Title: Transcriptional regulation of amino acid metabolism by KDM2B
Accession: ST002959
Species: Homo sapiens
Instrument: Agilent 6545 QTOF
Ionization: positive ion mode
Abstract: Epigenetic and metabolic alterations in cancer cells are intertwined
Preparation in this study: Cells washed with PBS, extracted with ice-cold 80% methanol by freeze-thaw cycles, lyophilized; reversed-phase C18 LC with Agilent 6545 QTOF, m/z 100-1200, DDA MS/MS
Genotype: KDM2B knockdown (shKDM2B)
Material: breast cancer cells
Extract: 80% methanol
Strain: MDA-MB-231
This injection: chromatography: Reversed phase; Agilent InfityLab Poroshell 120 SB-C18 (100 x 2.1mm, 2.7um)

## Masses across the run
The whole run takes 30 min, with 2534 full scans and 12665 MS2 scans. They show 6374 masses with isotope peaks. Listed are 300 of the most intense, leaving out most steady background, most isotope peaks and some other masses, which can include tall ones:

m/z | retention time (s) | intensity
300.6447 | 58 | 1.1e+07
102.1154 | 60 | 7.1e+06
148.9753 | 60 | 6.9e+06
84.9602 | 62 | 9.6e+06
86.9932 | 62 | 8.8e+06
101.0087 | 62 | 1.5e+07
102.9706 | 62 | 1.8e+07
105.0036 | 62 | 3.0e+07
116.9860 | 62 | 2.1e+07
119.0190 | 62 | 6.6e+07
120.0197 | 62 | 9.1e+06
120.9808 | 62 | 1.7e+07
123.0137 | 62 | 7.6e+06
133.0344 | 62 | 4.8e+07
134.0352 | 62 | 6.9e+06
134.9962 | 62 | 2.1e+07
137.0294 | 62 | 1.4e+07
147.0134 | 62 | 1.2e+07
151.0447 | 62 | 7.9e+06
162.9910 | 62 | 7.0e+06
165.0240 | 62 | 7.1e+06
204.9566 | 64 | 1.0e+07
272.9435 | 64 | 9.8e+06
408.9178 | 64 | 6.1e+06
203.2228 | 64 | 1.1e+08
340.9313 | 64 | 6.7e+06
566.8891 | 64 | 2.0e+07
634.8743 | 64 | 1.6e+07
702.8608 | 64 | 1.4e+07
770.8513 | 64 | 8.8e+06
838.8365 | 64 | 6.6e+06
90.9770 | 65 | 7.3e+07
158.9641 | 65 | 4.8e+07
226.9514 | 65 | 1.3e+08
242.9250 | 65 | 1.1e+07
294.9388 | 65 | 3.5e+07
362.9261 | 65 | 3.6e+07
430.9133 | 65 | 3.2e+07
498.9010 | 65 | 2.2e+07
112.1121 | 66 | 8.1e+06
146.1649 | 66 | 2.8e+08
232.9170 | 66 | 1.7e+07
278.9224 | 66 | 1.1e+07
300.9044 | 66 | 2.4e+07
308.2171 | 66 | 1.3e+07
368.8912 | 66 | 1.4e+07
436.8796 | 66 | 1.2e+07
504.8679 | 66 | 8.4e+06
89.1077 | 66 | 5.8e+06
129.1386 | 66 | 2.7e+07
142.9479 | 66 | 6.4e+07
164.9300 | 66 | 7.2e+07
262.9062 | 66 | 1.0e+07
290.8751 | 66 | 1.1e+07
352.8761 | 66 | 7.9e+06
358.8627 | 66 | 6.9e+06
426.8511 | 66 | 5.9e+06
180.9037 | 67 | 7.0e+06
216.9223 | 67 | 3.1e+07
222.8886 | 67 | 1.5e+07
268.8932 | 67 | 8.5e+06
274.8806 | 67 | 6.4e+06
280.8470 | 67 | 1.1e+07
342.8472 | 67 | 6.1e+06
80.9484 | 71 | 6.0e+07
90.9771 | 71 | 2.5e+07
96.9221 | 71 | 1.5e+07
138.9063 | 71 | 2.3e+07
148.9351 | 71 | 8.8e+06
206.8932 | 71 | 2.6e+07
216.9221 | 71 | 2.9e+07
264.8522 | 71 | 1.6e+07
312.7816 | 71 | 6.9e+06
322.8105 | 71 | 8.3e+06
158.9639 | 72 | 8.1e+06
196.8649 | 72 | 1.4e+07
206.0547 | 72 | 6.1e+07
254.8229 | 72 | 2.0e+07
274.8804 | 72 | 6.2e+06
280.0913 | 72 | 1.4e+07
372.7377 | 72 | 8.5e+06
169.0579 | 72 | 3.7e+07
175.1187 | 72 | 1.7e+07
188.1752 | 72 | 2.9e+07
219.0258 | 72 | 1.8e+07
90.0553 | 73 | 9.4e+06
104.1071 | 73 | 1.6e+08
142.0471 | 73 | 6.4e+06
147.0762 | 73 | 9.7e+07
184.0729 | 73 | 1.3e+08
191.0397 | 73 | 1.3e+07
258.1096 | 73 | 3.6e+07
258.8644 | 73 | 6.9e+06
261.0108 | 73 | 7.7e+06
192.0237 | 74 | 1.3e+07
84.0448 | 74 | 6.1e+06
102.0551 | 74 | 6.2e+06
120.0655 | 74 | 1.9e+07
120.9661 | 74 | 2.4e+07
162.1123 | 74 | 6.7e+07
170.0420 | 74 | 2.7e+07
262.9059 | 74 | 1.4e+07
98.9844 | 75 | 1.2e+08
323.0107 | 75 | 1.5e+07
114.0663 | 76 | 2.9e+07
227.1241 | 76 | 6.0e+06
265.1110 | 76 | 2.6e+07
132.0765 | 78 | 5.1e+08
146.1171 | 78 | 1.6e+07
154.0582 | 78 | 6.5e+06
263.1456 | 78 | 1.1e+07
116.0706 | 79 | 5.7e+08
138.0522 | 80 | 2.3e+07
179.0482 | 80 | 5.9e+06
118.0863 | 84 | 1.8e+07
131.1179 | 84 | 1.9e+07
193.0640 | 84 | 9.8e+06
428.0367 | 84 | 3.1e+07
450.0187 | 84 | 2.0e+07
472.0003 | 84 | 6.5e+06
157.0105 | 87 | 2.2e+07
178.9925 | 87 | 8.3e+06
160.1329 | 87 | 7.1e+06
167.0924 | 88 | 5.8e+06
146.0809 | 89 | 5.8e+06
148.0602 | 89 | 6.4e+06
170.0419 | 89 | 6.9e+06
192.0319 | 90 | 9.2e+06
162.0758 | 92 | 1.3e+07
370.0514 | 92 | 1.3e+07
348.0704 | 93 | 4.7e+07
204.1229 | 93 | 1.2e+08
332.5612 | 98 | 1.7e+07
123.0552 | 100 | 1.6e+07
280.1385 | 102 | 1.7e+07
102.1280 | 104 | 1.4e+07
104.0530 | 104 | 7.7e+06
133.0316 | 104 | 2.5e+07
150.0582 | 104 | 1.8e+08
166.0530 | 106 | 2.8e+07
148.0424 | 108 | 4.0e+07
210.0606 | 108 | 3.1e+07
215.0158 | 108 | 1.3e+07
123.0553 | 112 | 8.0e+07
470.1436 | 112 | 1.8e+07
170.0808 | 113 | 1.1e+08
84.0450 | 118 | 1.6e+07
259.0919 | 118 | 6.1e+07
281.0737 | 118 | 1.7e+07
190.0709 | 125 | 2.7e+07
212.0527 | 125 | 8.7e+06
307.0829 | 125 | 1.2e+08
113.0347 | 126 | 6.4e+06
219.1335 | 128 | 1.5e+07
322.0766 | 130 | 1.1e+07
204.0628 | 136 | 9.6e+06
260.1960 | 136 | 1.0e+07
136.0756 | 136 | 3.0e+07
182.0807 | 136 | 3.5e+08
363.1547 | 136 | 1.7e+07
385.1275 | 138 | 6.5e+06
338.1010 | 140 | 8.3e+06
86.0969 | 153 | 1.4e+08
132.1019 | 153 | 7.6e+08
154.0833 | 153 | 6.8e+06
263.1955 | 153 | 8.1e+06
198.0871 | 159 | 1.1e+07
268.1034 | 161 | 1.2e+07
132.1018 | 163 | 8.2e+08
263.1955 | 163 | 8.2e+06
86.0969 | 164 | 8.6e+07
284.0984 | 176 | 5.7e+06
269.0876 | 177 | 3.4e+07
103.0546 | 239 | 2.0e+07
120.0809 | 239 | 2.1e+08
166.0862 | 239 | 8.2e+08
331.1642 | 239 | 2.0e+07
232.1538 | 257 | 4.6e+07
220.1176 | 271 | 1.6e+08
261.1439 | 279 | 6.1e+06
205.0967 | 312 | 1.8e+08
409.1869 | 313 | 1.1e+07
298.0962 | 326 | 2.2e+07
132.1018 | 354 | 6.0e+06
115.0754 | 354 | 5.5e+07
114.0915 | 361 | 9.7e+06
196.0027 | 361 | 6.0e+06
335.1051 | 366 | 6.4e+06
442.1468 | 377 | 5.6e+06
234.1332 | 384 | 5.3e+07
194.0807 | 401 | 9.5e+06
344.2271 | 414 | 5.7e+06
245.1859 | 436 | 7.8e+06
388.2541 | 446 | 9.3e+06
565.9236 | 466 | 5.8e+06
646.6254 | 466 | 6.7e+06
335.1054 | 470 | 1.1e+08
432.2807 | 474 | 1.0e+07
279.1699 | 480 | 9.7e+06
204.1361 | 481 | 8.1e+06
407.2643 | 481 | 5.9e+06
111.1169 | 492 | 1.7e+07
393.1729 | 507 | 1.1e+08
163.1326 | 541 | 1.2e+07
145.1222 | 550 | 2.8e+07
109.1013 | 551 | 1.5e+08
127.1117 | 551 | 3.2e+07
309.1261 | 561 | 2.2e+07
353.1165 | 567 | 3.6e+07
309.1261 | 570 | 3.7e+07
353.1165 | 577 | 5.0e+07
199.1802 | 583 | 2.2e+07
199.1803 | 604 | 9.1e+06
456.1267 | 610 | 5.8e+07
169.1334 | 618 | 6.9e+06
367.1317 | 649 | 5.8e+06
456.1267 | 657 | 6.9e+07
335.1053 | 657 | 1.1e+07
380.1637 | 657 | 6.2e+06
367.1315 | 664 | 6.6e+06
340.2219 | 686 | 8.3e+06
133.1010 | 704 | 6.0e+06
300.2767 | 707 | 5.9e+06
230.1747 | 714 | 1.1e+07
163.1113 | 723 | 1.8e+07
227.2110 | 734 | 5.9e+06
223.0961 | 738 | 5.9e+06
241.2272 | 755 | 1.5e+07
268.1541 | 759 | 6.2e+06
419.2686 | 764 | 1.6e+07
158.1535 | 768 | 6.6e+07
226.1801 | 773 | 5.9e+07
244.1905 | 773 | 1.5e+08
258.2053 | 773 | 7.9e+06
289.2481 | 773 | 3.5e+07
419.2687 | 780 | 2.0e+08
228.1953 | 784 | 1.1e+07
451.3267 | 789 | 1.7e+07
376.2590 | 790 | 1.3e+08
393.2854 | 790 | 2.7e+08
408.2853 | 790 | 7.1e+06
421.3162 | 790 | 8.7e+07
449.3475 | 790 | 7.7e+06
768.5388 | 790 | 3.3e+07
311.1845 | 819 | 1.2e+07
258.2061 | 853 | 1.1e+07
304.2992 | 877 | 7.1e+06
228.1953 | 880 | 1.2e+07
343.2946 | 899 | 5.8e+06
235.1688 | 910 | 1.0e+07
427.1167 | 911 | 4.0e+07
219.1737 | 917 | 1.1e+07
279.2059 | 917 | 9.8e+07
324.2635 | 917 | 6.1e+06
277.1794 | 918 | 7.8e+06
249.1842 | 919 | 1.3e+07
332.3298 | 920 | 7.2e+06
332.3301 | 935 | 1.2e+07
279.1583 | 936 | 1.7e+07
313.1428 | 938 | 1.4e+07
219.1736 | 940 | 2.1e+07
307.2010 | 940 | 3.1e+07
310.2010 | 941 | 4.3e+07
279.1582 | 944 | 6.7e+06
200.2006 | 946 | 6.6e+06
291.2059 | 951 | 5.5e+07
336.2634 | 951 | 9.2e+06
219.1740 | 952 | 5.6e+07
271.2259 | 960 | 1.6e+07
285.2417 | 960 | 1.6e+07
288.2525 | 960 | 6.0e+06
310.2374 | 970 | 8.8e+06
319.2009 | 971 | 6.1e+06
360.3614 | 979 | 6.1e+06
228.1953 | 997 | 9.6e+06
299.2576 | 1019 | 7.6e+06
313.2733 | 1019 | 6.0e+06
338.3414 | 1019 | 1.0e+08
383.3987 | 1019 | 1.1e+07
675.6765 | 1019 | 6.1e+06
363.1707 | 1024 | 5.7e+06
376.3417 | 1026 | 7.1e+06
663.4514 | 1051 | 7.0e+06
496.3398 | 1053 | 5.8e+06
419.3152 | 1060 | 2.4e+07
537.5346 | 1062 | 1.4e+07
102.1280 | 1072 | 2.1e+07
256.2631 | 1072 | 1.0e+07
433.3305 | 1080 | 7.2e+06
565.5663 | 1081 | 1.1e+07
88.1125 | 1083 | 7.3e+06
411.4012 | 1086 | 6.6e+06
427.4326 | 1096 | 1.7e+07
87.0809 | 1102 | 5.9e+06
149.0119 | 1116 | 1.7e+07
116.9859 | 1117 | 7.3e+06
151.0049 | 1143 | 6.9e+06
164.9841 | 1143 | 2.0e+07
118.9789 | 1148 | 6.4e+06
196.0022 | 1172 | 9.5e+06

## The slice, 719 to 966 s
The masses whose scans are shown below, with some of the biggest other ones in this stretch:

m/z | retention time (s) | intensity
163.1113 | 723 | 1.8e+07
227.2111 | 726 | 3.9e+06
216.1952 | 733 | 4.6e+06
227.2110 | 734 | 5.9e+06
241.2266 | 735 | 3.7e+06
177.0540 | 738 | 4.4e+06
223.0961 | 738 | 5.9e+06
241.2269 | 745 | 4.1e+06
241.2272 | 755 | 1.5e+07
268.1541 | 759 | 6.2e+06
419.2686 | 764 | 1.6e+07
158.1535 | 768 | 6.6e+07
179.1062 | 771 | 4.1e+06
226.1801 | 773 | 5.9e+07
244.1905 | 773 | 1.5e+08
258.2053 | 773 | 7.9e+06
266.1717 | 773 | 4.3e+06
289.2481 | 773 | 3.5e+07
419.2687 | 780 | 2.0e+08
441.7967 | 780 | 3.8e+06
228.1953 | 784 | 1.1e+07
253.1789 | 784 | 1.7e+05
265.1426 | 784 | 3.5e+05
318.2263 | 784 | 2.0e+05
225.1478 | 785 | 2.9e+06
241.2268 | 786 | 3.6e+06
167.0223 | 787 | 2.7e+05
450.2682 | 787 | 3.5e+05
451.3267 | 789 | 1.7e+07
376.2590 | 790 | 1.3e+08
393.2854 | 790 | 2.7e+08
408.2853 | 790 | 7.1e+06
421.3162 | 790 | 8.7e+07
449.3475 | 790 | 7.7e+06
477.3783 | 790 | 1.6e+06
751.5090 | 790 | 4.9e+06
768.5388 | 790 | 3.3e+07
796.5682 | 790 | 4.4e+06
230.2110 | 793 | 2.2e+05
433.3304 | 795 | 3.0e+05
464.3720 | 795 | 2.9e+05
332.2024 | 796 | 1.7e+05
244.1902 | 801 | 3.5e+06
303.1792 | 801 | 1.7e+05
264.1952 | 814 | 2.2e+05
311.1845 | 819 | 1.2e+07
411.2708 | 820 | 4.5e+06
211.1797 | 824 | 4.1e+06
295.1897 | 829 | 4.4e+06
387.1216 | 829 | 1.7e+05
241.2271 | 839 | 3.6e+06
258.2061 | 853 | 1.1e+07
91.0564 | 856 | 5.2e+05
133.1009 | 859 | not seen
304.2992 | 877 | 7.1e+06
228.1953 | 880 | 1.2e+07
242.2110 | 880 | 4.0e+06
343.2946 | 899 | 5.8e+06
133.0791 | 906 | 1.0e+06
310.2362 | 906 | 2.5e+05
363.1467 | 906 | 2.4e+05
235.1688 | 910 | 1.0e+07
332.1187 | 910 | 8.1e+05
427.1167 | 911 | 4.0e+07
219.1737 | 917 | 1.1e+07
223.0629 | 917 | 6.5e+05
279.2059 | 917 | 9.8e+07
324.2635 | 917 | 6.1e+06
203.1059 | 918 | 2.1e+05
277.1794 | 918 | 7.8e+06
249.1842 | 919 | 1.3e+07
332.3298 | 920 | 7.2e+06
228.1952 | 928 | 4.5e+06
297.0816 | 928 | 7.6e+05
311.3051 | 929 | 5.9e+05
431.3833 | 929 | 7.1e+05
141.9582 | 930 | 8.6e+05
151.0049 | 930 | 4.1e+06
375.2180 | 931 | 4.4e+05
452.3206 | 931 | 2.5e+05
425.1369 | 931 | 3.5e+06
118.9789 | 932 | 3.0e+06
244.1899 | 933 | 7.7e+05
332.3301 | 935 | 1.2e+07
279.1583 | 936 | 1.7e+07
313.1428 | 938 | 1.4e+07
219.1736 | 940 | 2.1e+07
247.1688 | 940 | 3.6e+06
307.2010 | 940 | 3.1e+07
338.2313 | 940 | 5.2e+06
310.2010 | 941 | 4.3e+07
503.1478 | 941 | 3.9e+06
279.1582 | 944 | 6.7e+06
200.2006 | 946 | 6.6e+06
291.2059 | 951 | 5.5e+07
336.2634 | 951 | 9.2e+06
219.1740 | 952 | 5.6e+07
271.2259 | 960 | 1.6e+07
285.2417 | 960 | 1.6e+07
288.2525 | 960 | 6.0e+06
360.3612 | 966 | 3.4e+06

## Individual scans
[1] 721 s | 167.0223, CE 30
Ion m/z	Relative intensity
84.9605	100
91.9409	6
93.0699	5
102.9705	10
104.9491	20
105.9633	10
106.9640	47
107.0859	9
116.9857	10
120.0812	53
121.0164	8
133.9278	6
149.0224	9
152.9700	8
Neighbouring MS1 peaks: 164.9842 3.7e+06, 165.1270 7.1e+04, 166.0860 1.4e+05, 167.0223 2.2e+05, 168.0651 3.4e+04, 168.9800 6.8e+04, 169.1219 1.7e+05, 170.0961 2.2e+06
Likely inorganic or metal-containing ion.

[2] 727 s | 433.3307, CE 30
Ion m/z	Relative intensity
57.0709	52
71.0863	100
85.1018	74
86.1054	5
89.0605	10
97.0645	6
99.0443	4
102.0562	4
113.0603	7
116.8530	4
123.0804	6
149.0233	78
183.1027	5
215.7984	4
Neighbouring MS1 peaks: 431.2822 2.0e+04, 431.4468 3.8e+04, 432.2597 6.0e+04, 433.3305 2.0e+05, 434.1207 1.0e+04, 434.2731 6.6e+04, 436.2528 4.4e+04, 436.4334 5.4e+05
Ion C27H45O4+, likely [M+H]+ of C27H44O4; structure open.
Ranked candidates for C27H44O4 [M+H]+: CC(C)CCCCCCCOC(=O)c1ccccc1C(=O)OCCCCCCC(C)C 0.14; 2-O-decyl 1-O-nonyl benzene-1,2-dicarboxylate, CCCCCCCCCCOC(=O)c1ccccc1C(=O)OCCCCCCCCC 0.09; not listed 0.77
Annotated peaks: 57.0709 C4H9+; 71.0863 C5H11+; 85.1018 C6H13+; 97.0645 C6H9O+; 99.0443 C5H7O2+; 113.0603 C6H9O2+; 123.0804 C8H11O+; 149.0233 C8H5O3+; 183.1027 C10H15O3+

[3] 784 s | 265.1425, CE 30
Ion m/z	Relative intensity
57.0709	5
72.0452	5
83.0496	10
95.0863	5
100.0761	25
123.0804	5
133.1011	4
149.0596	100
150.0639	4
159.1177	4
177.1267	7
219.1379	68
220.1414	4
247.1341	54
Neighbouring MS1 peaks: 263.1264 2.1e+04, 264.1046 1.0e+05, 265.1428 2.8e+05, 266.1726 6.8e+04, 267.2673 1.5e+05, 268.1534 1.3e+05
Ion C15H21O4+, likely [M+H]+ of C15H20O4; structure open.
Annotated peaks: 57.0709 C4H9+; 83.0496 C5H7O+ (loss of C10H14O3); 95.0863 C7H11+ (loss of C8H10O4); 123.0804 C8H11O+ (loss of C7H10O3); 149.0596 C9H9O2+ (loss of C6H12O2); 159.1177 C12H15+ (loss of C3H6O4); 219.1379 C14H19O2+ (loss of CH2O2); 247.1341 C15H19O3+ (loss of H2O)

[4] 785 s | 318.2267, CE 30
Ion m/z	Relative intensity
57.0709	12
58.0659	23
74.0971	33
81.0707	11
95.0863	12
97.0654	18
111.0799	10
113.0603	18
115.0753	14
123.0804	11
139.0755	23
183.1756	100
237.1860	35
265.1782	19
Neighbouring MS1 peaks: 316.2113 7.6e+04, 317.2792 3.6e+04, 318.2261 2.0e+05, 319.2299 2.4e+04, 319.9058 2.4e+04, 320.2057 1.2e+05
Ion formula probably C16H32NO5+.
Annotated peaks: 57.0709 C4H9+; 81.0707 C6H9+; 95.0863 C7H11+; 97.0654 C6H9O+; 111.0799 C7H11O+; 113.0603 C6H9O2+; 115.0753 C6H11O2+; 123.0804 C8H11O+; 139.0755 C8H11O2+; 183.1756 C12H23O+ (loss of C4H9NO4); 237.1860 C15H25O2+

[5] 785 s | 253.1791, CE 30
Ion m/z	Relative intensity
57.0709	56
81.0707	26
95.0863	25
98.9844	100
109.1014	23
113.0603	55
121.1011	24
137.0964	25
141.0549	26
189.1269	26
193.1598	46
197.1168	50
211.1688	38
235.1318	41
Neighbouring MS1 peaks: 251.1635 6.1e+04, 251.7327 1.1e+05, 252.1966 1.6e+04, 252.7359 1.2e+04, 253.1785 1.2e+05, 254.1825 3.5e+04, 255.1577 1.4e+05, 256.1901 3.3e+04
Ion C15H25O3+, likely [M+H]+ of C15H24O3; structure open.
Annotated peaks: 57.0709 C4H9+ (loss of C11H16O3); 81.0707 C6H9+ (loss of C9H16O3); 95.0863 C7H11+ (loss of C8H14O3); 109.1014 C8H13+ (loss of C7H12O3); 113.0603 C6H9O2+ (loss of C9H16O); 121.1011 C9H13+ (loss of C6H12O3); 137.0964 C9H13O+ (loss of C6H12O2); 141.0549 C7H9O3+ (loss of C8H16); 193.1598 C13H21O+ (loss of C2H4O2)

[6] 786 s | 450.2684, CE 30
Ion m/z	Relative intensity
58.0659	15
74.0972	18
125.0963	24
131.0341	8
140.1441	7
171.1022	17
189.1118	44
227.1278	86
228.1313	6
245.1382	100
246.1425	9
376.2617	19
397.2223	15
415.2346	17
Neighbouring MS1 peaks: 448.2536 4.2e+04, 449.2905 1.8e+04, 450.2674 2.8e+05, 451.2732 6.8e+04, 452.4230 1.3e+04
Ion formula C21H40NO9+; adduct and structure open.
Annotated peaks: 125.0963 C8H13O+; 131.0341 C5H7O4+; 171.1022 C9H15O3+; 189.1118 C9H17O4+; 227.1278 C12H19O4+; 397.2223 C21H33O7+ (loss of 2 H2O + NH3); 415.2346 C21H35O8+ (loss of H2O + NH3)

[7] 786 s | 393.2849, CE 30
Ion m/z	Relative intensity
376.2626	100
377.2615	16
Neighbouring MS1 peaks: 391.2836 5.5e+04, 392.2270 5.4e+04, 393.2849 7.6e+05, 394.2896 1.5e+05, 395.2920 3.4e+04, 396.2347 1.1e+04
Ion formula probably C21H37N4O3+.

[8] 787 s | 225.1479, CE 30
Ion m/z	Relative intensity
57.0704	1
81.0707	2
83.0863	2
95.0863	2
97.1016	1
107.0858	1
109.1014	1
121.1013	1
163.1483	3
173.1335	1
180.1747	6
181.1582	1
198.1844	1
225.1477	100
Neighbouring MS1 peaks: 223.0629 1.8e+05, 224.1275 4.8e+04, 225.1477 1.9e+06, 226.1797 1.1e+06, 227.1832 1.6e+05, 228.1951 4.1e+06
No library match. No formula scored well. Neutral losses: CO2 to 181.1582. Small ions: 173.1335 C13H17+, 163.1483 C12H19+, 121.1013 C9H13+, 109.1014 C8H13+, 107.0858 C8H11+, 97.1016 C7H13+, 95.0863 C7H11+, 83.0863 C6H11+, 57.0704 C4H9+.

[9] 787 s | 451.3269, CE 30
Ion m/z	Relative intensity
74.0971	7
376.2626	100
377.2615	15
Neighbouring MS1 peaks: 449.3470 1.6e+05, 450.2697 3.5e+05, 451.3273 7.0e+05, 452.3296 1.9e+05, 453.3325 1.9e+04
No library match. Formula candidates: C24H43N4O4+, score 0.60. Top candidate: [M+H]+ of C24H42N4O4. Small ions: 74.0971 C4H12N+.

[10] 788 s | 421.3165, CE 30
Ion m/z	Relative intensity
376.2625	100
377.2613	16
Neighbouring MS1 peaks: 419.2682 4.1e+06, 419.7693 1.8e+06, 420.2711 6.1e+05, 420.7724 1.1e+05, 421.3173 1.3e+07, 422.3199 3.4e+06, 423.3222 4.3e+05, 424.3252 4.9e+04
Ion formula probably C23H41N4O3+.

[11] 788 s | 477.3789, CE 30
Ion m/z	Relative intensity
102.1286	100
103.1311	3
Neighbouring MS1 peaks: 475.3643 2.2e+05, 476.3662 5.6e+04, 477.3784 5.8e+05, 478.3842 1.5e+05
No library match. Formula candidates: C27H49N4O3+, score 0.65. Top candidate: [M+H]+ of C27H48N4O3. Small ions: 102.1286 C6H16N+.

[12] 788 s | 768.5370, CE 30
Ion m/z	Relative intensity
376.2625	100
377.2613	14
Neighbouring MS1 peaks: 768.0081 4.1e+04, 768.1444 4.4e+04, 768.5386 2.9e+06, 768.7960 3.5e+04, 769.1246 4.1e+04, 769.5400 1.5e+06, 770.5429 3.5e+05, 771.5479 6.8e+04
Elutes with scan 7, and the two masses fit one molecule, C21H33N3O3, as [M+NH4]+ there and [2M+NH4]+ here. Tentatively CC(C)(C)C(=O)Nc1cc(NC(=O)C(C)(C)C)cc(NC(=O)C(C)(C)C)c1 (C21H33N3O3, [2M+NH4]+). This ion alone may not settle the call.
Annotated peaks: 377.2613 C25H33N2O+

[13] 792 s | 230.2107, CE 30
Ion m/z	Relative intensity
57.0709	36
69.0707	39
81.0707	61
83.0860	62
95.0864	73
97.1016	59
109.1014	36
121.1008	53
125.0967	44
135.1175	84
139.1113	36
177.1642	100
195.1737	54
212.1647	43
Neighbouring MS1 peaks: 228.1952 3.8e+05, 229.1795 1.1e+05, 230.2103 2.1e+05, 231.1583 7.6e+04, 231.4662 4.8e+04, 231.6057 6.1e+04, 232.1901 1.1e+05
Ion C13H28NO2+, likely [M+NH4]+ of C13H24O2; structure open.
Annotated peaks: 57.0709 C4H9+ (loss of C9H19NO2); 69.0707 C5H9+ (loss of C8H19NO2); 81.0707 C6H9+; 83.0860 C6H11+ (loss of C7H17NO2); 95.0864 C7H11+; 97.1016 C7H13+ (loss of C6H15NO2); 109.1014 C8H13+; 121.1008 C9H13+; 125.0967 C8H13O+; 135.1175 C10H15+; 177.1642 C13H21+ (loss of 2 H2O + NH3)

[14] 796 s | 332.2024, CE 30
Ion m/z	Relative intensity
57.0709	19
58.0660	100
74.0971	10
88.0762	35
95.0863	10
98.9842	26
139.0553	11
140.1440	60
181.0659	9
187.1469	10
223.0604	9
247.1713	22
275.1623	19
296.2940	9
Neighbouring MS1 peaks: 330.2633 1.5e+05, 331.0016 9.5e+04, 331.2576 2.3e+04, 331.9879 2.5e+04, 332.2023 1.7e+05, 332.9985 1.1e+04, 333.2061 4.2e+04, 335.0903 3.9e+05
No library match. No formula scored well. Small ions: 140.1440 C9H18N+, 95.0863 C7H11+, 88.0762 C4H10NO+, 74.0971 C4H12N+.

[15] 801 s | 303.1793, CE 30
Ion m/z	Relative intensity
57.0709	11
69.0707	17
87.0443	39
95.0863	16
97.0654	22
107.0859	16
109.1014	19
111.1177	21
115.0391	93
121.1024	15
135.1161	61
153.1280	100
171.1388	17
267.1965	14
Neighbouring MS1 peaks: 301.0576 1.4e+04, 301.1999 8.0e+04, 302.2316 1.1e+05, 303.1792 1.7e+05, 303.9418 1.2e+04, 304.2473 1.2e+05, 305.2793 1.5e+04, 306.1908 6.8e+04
Ion C15H27O6+, likely [M+H]+ of C15H26O6; structure open.
Annotated peaks: 57.0709 C4H9+; 69.0707 C5H9+; 87.0443 C4H7O2+; 95.0863 C7H11+; 97.0654 C6H9O+; 107.0859 C8H11+ (loss of C7H16O6); 109.1014 C8H13+ (loss of C7H14O6); 111.1177 C8H15+ (loss of C7H12O6); 115.0391 C5H7O3+ (loss of C10H20O3); 121.1024 C9H13+ (loss of C6H14O6); 153.1280 C10H17O+ (loss of C5H10O5); 171.1388 C10H19O2+ (loss of C5H8O4)

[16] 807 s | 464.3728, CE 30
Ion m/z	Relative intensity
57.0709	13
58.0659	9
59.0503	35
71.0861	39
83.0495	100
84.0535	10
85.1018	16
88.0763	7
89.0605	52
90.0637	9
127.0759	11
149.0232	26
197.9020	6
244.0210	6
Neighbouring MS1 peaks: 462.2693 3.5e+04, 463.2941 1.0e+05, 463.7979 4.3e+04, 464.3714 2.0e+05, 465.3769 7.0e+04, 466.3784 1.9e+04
Ion formula probably C28H50NO4+.
Annotated peaks: 57.0709 C4H9+; 59.0503 C3H7O+; 71.0861 C5H11+; 83.0495 C5H7O+; 85.1018 C6H13+; 127.0759 C7H11O2+; 149.0232 C8H5O3+

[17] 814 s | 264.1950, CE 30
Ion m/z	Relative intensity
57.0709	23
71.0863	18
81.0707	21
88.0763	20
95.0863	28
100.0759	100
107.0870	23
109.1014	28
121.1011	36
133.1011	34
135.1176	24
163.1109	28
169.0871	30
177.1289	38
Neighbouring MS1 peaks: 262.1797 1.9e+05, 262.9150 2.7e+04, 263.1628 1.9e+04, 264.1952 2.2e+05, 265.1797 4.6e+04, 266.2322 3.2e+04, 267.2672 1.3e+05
Ion formula C16H26NO2+; adduct and structure open.
Annotated peaks: 57.0709 C4H9+; 71.0863 C5H11+ (loss of C11H15NO2); 81.0707 C6H9+ (loss of C10H17NO2); 88.0763 C4H10NO+ (loss of C12H16O); 95.0863 C7H11+ (loss of C9H15NO2); 100.0759 C5H10NO+ (loss of C11H16O); 109.1014 C8H13+ (loss of C8H13NO2); 121.1011 C9H13+ (loss of C7H13NO2); 133.1011 C10H13+ (loss of C6H13NO2); 135.1176 C10H15+ (loss of C6H11NO2); 177.1289 C12H17O+ (loss of C4H9NO)

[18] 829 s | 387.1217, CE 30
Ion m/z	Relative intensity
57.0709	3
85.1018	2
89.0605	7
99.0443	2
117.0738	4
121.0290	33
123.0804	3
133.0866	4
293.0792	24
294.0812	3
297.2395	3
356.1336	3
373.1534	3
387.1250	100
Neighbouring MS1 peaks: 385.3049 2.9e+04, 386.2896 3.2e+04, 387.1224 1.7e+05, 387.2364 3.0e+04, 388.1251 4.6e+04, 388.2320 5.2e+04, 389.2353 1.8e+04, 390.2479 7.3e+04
Ion formula probably C24H19O5+.
Annotated peaks: 57.0709 C4H9+; 99.0443 C5H7O2+; 121.0290 C7H5O2+; 123.0804 C8H11O+; 387.1250 C24H19O5+ (precursor)

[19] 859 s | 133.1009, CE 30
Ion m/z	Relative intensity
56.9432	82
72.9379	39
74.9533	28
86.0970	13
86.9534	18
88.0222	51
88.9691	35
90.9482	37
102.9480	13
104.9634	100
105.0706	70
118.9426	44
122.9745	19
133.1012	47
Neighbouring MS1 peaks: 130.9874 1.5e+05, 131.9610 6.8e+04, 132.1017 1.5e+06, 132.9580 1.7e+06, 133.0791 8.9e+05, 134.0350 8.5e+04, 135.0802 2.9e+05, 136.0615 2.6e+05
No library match. No formula scored well. Neutral losses: C2H4 to 105.0706. Small ions: 105.0706 C8H9+.

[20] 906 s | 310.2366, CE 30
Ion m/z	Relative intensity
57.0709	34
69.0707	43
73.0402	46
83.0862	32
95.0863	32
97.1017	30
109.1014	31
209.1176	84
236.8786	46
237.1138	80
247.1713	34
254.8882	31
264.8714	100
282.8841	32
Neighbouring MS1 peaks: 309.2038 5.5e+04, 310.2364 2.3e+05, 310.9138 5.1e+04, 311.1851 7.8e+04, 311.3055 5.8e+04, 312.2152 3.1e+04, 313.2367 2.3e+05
Ion formula probably C18H32NO3+. This scan alone may not settle the call.
Annotated peaks: 57.0709 C4H9+; 69.0707 C5H9+; 83.0862 C6H11+; 95.0863 C7H11+; 97.1017 C7H13+; 109.1014 C8H13+; 209.1176 C12H17O3+ (loss of C6H15N)

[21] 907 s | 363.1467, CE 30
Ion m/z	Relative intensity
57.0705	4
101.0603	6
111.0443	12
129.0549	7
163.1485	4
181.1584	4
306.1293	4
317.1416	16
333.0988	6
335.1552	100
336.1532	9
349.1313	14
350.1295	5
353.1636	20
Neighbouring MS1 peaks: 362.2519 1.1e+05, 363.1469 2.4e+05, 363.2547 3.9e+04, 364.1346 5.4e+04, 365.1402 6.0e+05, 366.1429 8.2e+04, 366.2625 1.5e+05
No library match. No formula scored well. Small ions: 129.0549 C6H9O3+, 111.0443 C6H7O2+, 101.0603 C5H9O2+.

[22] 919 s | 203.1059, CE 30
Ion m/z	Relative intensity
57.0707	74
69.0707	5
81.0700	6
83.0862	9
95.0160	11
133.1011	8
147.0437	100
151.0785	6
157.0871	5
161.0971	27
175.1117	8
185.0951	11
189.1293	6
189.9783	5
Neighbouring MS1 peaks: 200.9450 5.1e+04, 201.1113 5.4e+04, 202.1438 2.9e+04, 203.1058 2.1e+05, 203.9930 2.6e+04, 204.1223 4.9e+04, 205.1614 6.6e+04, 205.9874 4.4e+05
Ion formula C13H15O2+; adduct and structure open. This scan alone may not settle the call.
Annotated peaks: 57.0707 C4H9+ (loss of C9H6O2); 69.0707 C5H9+ (loss of C8H6O2); 81.0700 C6H9+ (loss of C7H6O2); 83.0862 C6H11+ (loss of C7H4O2); 133.1011 C10H13+ (loss of C3H2O2); 147.0437 C9H7O2+ (loss of C4H8); 161.0971 C11H13O+ (loss of C2H2O); 175.1117 C12H15O+ (loss of CO)

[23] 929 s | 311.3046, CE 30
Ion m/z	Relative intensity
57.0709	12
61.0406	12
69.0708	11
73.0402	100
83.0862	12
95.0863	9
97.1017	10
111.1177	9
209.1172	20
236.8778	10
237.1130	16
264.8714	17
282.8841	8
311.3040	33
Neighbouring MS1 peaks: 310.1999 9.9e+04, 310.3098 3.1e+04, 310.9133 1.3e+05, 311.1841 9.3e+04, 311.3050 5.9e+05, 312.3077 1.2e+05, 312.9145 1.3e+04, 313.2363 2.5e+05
Ion formula probably C19H39N2O+.
Ranked candidates for C19H38N2O [M+H]+: [(Z)-octadec-9-enyl]urea, CCCCCCCCC=CCCCCCCCCNC(N)=O 0.20; not listed 0.80
Annotated peaks: 57.0709 C4H9+; 69.0708 C5H9+; 73.0402 C2H5N2O+; 83.0862 C6H11+; 95.0863 C7H11+; 97.1017 C7H13+; 111.1177 C8H15+; 311.3040 C19H39N2O+ (precursor)

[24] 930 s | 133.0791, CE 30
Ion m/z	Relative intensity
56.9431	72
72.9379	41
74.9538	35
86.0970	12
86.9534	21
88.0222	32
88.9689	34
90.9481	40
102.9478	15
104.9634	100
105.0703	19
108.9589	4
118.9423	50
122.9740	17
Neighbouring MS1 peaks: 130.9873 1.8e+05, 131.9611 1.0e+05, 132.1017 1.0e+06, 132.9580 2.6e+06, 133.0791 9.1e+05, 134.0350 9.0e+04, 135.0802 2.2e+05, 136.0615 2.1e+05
Likely inorganic or metal-containing ion. The spectrum may be mixed.

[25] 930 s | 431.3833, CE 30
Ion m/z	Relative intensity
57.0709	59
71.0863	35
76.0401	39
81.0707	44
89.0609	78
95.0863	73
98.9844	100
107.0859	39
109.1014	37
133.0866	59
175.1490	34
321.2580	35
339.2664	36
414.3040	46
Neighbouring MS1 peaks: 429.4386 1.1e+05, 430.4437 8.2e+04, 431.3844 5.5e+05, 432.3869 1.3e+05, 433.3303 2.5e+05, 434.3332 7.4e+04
Ion formula probably C24H51N2O4+. This spectrum alone may not be enough to confirm it.
Annotated peaks: 57.0709 C4H9+; 71.0863 C5H11+; 76.0401 C2H6NO2+; 81.0707 C6H9+; 95.0863 C7H11+; 107.0859 C8H11+; 109.1014 C8H13+; 175.1490 C13H19+

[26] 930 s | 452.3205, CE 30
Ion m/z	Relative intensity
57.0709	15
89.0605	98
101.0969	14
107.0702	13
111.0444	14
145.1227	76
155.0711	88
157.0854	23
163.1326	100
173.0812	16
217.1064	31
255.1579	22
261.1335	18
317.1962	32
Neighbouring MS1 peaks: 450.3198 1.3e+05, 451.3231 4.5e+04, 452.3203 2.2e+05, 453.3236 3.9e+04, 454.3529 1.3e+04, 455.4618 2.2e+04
Likely Bis[2-(2-butoxyethoxy)ethyl] hexandioate, CCCCOCCOCCOC(=O)CCCCC(=O)OCCOCCOCCCC (C22H42O8, [M+NH4]+).
Ranked candidates for C22H42O8 [M+NH4]+: Bis[2-(2-butoxyethoxy)ethyl] hexandioate, CCCCOCCOCCOC(=O)CCCCC(=O)OCCOCCOCCCC 0.70; bis[2-(2-butoxyethoxy)ethyl] 2-propylpropanedioate, CCCCOCCOCCOC(=O)C(CCC)C(=O)OCCOCCOCCCC 0.03; not listed 0.27
Annotated peaks: 57.0709 C4H9+; 89.0605 C4H9O2+; 101.0969 C6H13O+; 107.0702 C4H11O3+; 111.0444 C6H7O2+; 145.1227 C8H17O2+; 155.0711 C8H11O3+; 163.1326 C8H19O3+; 173.0812 C8H13O4+

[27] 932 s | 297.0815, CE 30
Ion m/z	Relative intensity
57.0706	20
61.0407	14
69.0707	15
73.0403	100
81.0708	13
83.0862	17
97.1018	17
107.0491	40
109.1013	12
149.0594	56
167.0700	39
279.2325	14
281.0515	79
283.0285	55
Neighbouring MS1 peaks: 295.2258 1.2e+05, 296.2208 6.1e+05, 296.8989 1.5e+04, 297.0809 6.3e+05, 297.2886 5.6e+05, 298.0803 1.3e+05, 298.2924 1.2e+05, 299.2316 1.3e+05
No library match. No formula scored well. Small ions: 97.1018 C7H13+, 83.0862 C6H11+, 73.0403 C2H5N2O+, 57.0706 C4H9+.

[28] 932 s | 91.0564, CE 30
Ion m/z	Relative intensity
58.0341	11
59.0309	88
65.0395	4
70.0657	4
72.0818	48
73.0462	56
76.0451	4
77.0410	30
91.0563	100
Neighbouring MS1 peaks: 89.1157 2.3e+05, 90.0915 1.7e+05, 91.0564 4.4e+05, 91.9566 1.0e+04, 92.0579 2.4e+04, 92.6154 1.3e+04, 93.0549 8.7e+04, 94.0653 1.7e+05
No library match. No formula scored well. Neutral losses: H2O to 73.0462, CH4O to 59.0309.

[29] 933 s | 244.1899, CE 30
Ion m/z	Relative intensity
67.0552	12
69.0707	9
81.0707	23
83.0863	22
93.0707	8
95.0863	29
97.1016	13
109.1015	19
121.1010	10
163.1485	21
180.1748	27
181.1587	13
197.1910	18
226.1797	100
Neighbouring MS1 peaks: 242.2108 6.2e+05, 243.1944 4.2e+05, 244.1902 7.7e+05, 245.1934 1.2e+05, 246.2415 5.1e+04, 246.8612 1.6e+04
Ion C13H26NO3+, likely [M+H]+ of C13H25NO3; structure open. Likely class: Fatty Acyls.
Ranked candidates for C13H25NO3 [M+H]+: 13-amino-13-oxotridecanoic acid, NC(=O)CCCCCCCCCCCC(=O)O (in silico) 0.21; not listed 0.79
Annotated peaks: 67.0552 C5H7+ (loss of C8H19NO3); 69.0707 C5H9+ (loss of C8H17NO3); 81.0707 C6H9+ (loss of C7H17NO3); 83.0863 C6H11+ (loss of C7H15NO3); 93.0707 C7H9+; 95.0863 C7H11+ (loss of C6H15NO3); 97.1016 C7H13+ (loss of C6H13NO3); 109.1015 C8H13+ (loss of C5H13NO3); 121.1010 C9H13+; 163.1485 C12H19+; 180.1748 C12H22N+ (loss of CH2O2 + H2O); 181.1587 C12H21O+ (loss of CH5NO2)

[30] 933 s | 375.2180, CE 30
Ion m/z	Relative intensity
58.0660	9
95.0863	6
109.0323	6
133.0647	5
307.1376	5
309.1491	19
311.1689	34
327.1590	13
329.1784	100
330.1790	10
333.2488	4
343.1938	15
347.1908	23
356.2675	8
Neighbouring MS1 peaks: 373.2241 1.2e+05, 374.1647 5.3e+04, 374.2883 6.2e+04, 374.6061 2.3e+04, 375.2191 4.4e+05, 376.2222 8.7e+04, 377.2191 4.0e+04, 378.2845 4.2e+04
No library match. No formula scored well. Neutral losses: CH4O to 343.1938, C2H6O to 329.1784. Small ions: 95.0863 C7H11+.

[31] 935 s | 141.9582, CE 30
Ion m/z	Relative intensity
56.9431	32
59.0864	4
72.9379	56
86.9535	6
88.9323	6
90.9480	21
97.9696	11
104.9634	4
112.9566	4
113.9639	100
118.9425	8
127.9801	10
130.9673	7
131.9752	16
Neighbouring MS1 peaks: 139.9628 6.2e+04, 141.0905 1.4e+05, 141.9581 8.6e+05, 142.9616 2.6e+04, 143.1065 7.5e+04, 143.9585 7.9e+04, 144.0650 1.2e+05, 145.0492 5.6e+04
Likely inorganic or metal-containing ion.

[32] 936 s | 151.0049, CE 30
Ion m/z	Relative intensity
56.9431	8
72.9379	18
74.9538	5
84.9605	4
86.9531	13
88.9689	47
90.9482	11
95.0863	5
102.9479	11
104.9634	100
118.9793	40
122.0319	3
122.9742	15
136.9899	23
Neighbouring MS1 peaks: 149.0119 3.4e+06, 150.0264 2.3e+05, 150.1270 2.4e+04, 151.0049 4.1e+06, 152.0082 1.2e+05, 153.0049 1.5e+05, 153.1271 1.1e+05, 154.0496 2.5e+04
Likely inorganic or metal-containing ion.

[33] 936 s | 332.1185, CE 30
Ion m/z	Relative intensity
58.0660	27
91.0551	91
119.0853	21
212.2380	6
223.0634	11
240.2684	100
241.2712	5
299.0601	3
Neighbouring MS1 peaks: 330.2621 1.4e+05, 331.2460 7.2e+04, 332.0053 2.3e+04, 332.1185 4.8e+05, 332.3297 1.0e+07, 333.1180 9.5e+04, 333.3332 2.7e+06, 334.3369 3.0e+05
Likely siloxane background ion. This scan alone may not settle the call. The spectrum may be mixed.

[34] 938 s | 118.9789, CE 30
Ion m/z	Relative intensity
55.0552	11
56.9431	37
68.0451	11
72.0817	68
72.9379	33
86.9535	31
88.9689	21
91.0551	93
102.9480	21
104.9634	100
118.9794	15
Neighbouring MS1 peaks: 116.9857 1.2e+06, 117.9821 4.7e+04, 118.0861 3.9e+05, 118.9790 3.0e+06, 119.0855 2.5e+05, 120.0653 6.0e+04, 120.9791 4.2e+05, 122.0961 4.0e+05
Likely inorganic or metal-containing ion.

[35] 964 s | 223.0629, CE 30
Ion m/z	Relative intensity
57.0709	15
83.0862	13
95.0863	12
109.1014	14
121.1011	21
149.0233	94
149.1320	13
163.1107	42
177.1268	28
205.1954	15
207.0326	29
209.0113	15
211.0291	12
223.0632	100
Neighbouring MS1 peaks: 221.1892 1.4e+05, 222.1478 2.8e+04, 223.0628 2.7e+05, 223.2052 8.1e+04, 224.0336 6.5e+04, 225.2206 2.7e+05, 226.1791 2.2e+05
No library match. No formula scored well. Small ions: 95.0863 C7H11+, 83.0862 C6H11+.

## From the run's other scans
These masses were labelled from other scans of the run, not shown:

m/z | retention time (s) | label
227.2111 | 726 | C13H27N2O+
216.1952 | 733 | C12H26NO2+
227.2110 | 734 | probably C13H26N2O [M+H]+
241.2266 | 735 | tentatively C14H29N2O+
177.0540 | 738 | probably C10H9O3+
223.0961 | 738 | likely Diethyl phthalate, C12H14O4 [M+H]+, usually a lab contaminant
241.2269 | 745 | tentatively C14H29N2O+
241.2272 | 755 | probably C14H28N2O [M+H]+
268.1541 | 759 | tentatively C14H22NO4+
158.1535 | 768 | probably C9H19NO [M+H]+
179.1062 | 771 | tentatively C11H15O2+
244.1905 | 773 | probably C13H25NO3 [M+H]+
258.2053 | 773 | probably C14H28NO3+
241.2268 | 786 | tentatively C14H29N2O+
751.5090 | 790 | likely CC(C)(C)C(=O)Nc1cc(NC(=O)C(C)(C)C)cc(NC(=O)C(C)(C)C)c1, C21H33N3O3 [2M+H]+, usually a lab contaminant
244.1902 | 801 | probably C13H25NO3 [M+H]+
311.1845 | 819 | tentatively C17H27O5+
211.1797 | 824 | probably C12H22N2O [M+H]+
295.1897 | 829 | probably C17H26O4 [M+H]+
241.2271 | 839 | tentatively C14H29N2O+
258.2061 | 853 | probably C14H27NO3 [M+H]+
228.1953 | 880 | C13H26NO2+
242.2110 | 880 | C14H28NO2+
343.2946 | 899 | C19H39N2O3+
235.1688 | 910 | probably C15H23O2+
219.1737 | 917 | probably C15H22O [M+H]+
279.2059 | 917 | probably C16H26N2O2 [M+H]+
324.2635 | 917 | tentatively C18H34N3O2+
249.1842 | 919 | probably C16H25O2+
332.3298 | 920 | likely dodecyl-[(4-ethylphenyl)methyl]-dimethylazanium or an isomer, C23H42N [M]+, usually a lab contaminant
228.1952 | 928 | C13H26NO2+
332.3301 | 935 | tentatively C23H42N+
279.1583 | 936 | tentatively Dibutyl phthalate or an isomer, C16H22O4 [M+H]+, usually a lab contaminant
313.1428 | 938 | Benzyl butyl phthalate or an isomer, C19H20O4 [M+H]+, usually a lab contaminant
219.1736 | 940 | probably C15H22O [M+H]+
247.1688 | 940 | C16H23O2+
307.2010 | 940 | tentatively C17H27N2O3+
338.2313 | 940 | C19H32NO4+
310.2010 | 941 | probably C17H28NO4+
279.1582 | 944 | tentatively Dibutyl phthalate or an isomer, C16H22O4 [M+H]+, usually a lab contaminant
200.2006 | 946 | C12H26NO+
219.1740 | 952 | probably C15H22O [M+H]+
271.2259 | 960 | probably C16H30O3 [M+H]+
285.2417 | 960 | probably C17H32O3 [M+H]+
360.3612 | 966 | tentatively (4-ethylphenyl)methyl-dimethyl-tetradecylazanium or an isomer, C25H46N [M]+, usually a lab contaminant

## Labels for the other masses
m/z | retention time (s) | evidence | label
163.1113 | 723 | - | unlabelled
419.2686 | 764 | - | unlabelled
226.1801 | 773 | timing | probably [M+H-H2O]+ of the molecule that gives 244.1905 (C13H25NO3)
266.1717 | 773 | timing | probably [M+Na]+ of the molecule that gives 244.1905 (C13H25NO3)
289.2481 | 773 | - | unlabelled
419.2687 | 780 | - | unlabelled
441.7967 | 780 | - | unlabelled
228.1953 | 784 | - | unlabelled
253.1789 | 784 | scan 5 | probably C15H24O3 [M+H]+
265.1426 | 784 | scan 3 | probably C15H20O4 [M+H]+
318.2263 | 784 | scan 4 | tentatively C16H32NO5+
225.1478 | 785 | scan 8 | unlabelled
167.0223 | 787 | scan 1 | probably an inorganic or metal-containing ion
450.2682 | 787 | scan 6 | C21H40NO9+
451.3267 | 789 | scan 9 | unlabelled
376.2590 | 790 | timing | probably [M+H]+ of the molecule that gives 751.5090 (C21H33N3O3), usually a lab contaminant
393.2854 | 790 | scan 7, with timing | probably [M+NH4]+ of the molecule that gives 751.5090 (C21H33N3O3), usually a lab contaminant
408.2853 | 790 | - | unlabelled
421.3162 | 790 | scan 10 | tentatively C23H41N4O3+
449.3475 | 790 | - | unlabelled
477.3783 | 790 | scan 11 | unlabelled
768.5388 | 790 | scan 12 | tentatively CC(C)(C)C(=O)Nc1cc(NC(=O)C(C)(C)C)cc(NC(=O)C(C)(C)C)c1, C21H33N3O3 [2M+NH4]+, usually a lab contaminant
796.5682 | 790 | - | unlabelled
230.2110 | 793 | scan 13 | probably C13H24O2 [M+NH4]+
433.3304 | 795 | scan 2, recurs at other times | probably C27H44O4 [M+H]+ (perhaps background, or a peak's tail)
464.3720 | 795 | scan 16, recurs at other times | tentatively C28H50NO4+ (perhaps background, or a peak's tail)
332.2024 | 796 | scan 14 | unlabelled
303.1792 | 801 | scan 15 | probably C15H26O6 [M+H]+
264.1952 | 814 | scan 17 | C16H26NO2+
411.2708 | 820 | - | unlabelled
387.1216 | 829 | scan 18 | tentatively C24H19O5+
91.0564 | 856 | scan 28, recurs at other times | unlabelled (perhaps background, or a peak's tail)
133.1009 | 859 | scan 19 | unlabelled
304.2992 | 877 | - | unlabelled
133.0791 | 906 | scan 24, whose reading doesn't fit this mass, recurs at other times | unlabelled (perhaps background, or a peak's tail)
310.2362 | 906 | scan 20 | tentatively C18H32NO3+
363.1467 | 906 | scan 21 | unlabelled
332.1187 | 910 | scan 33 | probably a siloxane background ion
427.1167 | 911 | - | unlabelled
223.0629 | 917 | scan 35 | unlabelled
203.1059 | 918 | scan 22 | probably C13H15O2+
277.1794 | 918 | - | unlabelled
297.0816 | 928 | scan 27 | unlabelled
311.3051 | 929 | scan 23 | tentatively C19H39N2O+
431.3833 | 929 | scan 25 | tentatively C24H51N2O4+
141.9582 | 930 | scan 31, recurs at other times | probably an inorganic or metal-containing ion (perhaps background, or a peak's tail)
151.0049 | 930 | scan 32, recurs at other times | probably an inorganic or metal-containing ion (perhaps background, or a peak's tail)
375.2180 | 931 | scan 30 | unlabelled
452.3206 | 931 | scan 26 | likely Bis[2-(2-butoxyethoxy)ethyl] hexandioate, C22H42O8 [M+NH4]+, usually a lab contaminant
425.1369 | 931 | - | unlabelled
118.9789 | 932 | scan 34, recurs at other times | probably an inorganic or metal-containing ion (perhaps background, or a peak's tail)
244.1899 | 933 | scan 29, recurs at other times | probably C13H25NO3 [M+H]+ (perhaps background, or a peak's tail)
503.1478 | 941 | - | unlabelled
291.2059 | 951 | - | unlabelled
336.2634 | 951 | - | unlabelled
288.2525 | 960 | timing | probably [M+NH4]+ of the molecule that gives 271.2259 (C16H30O3)

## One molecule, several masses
- At 773 s, 3 masses probably come from one molecule, C13H25NO3: 244.1905 [M+H]+, 266.1717 [M+Na]+ and 226.1801 [M+H-H2O]+.
- At 790 s, 3 masses probably come from one molecule, likely CC(C)(C)C(=O)Nc1cc(NC(=O)C(C)(C)C)cc(NC(=O)C(C)(C)C)c1 (C21H33N3O3), usually a lab contaminant: 751.5090 [2M+H]+, 376.2590 [M+H]+ and 393.2854 [M+NH4]+.
- At 960 s, 2 masses probably come from one molecule, C16H30O3: 271.2259 [M+H]+ and 288.2525 [M+NH4]+.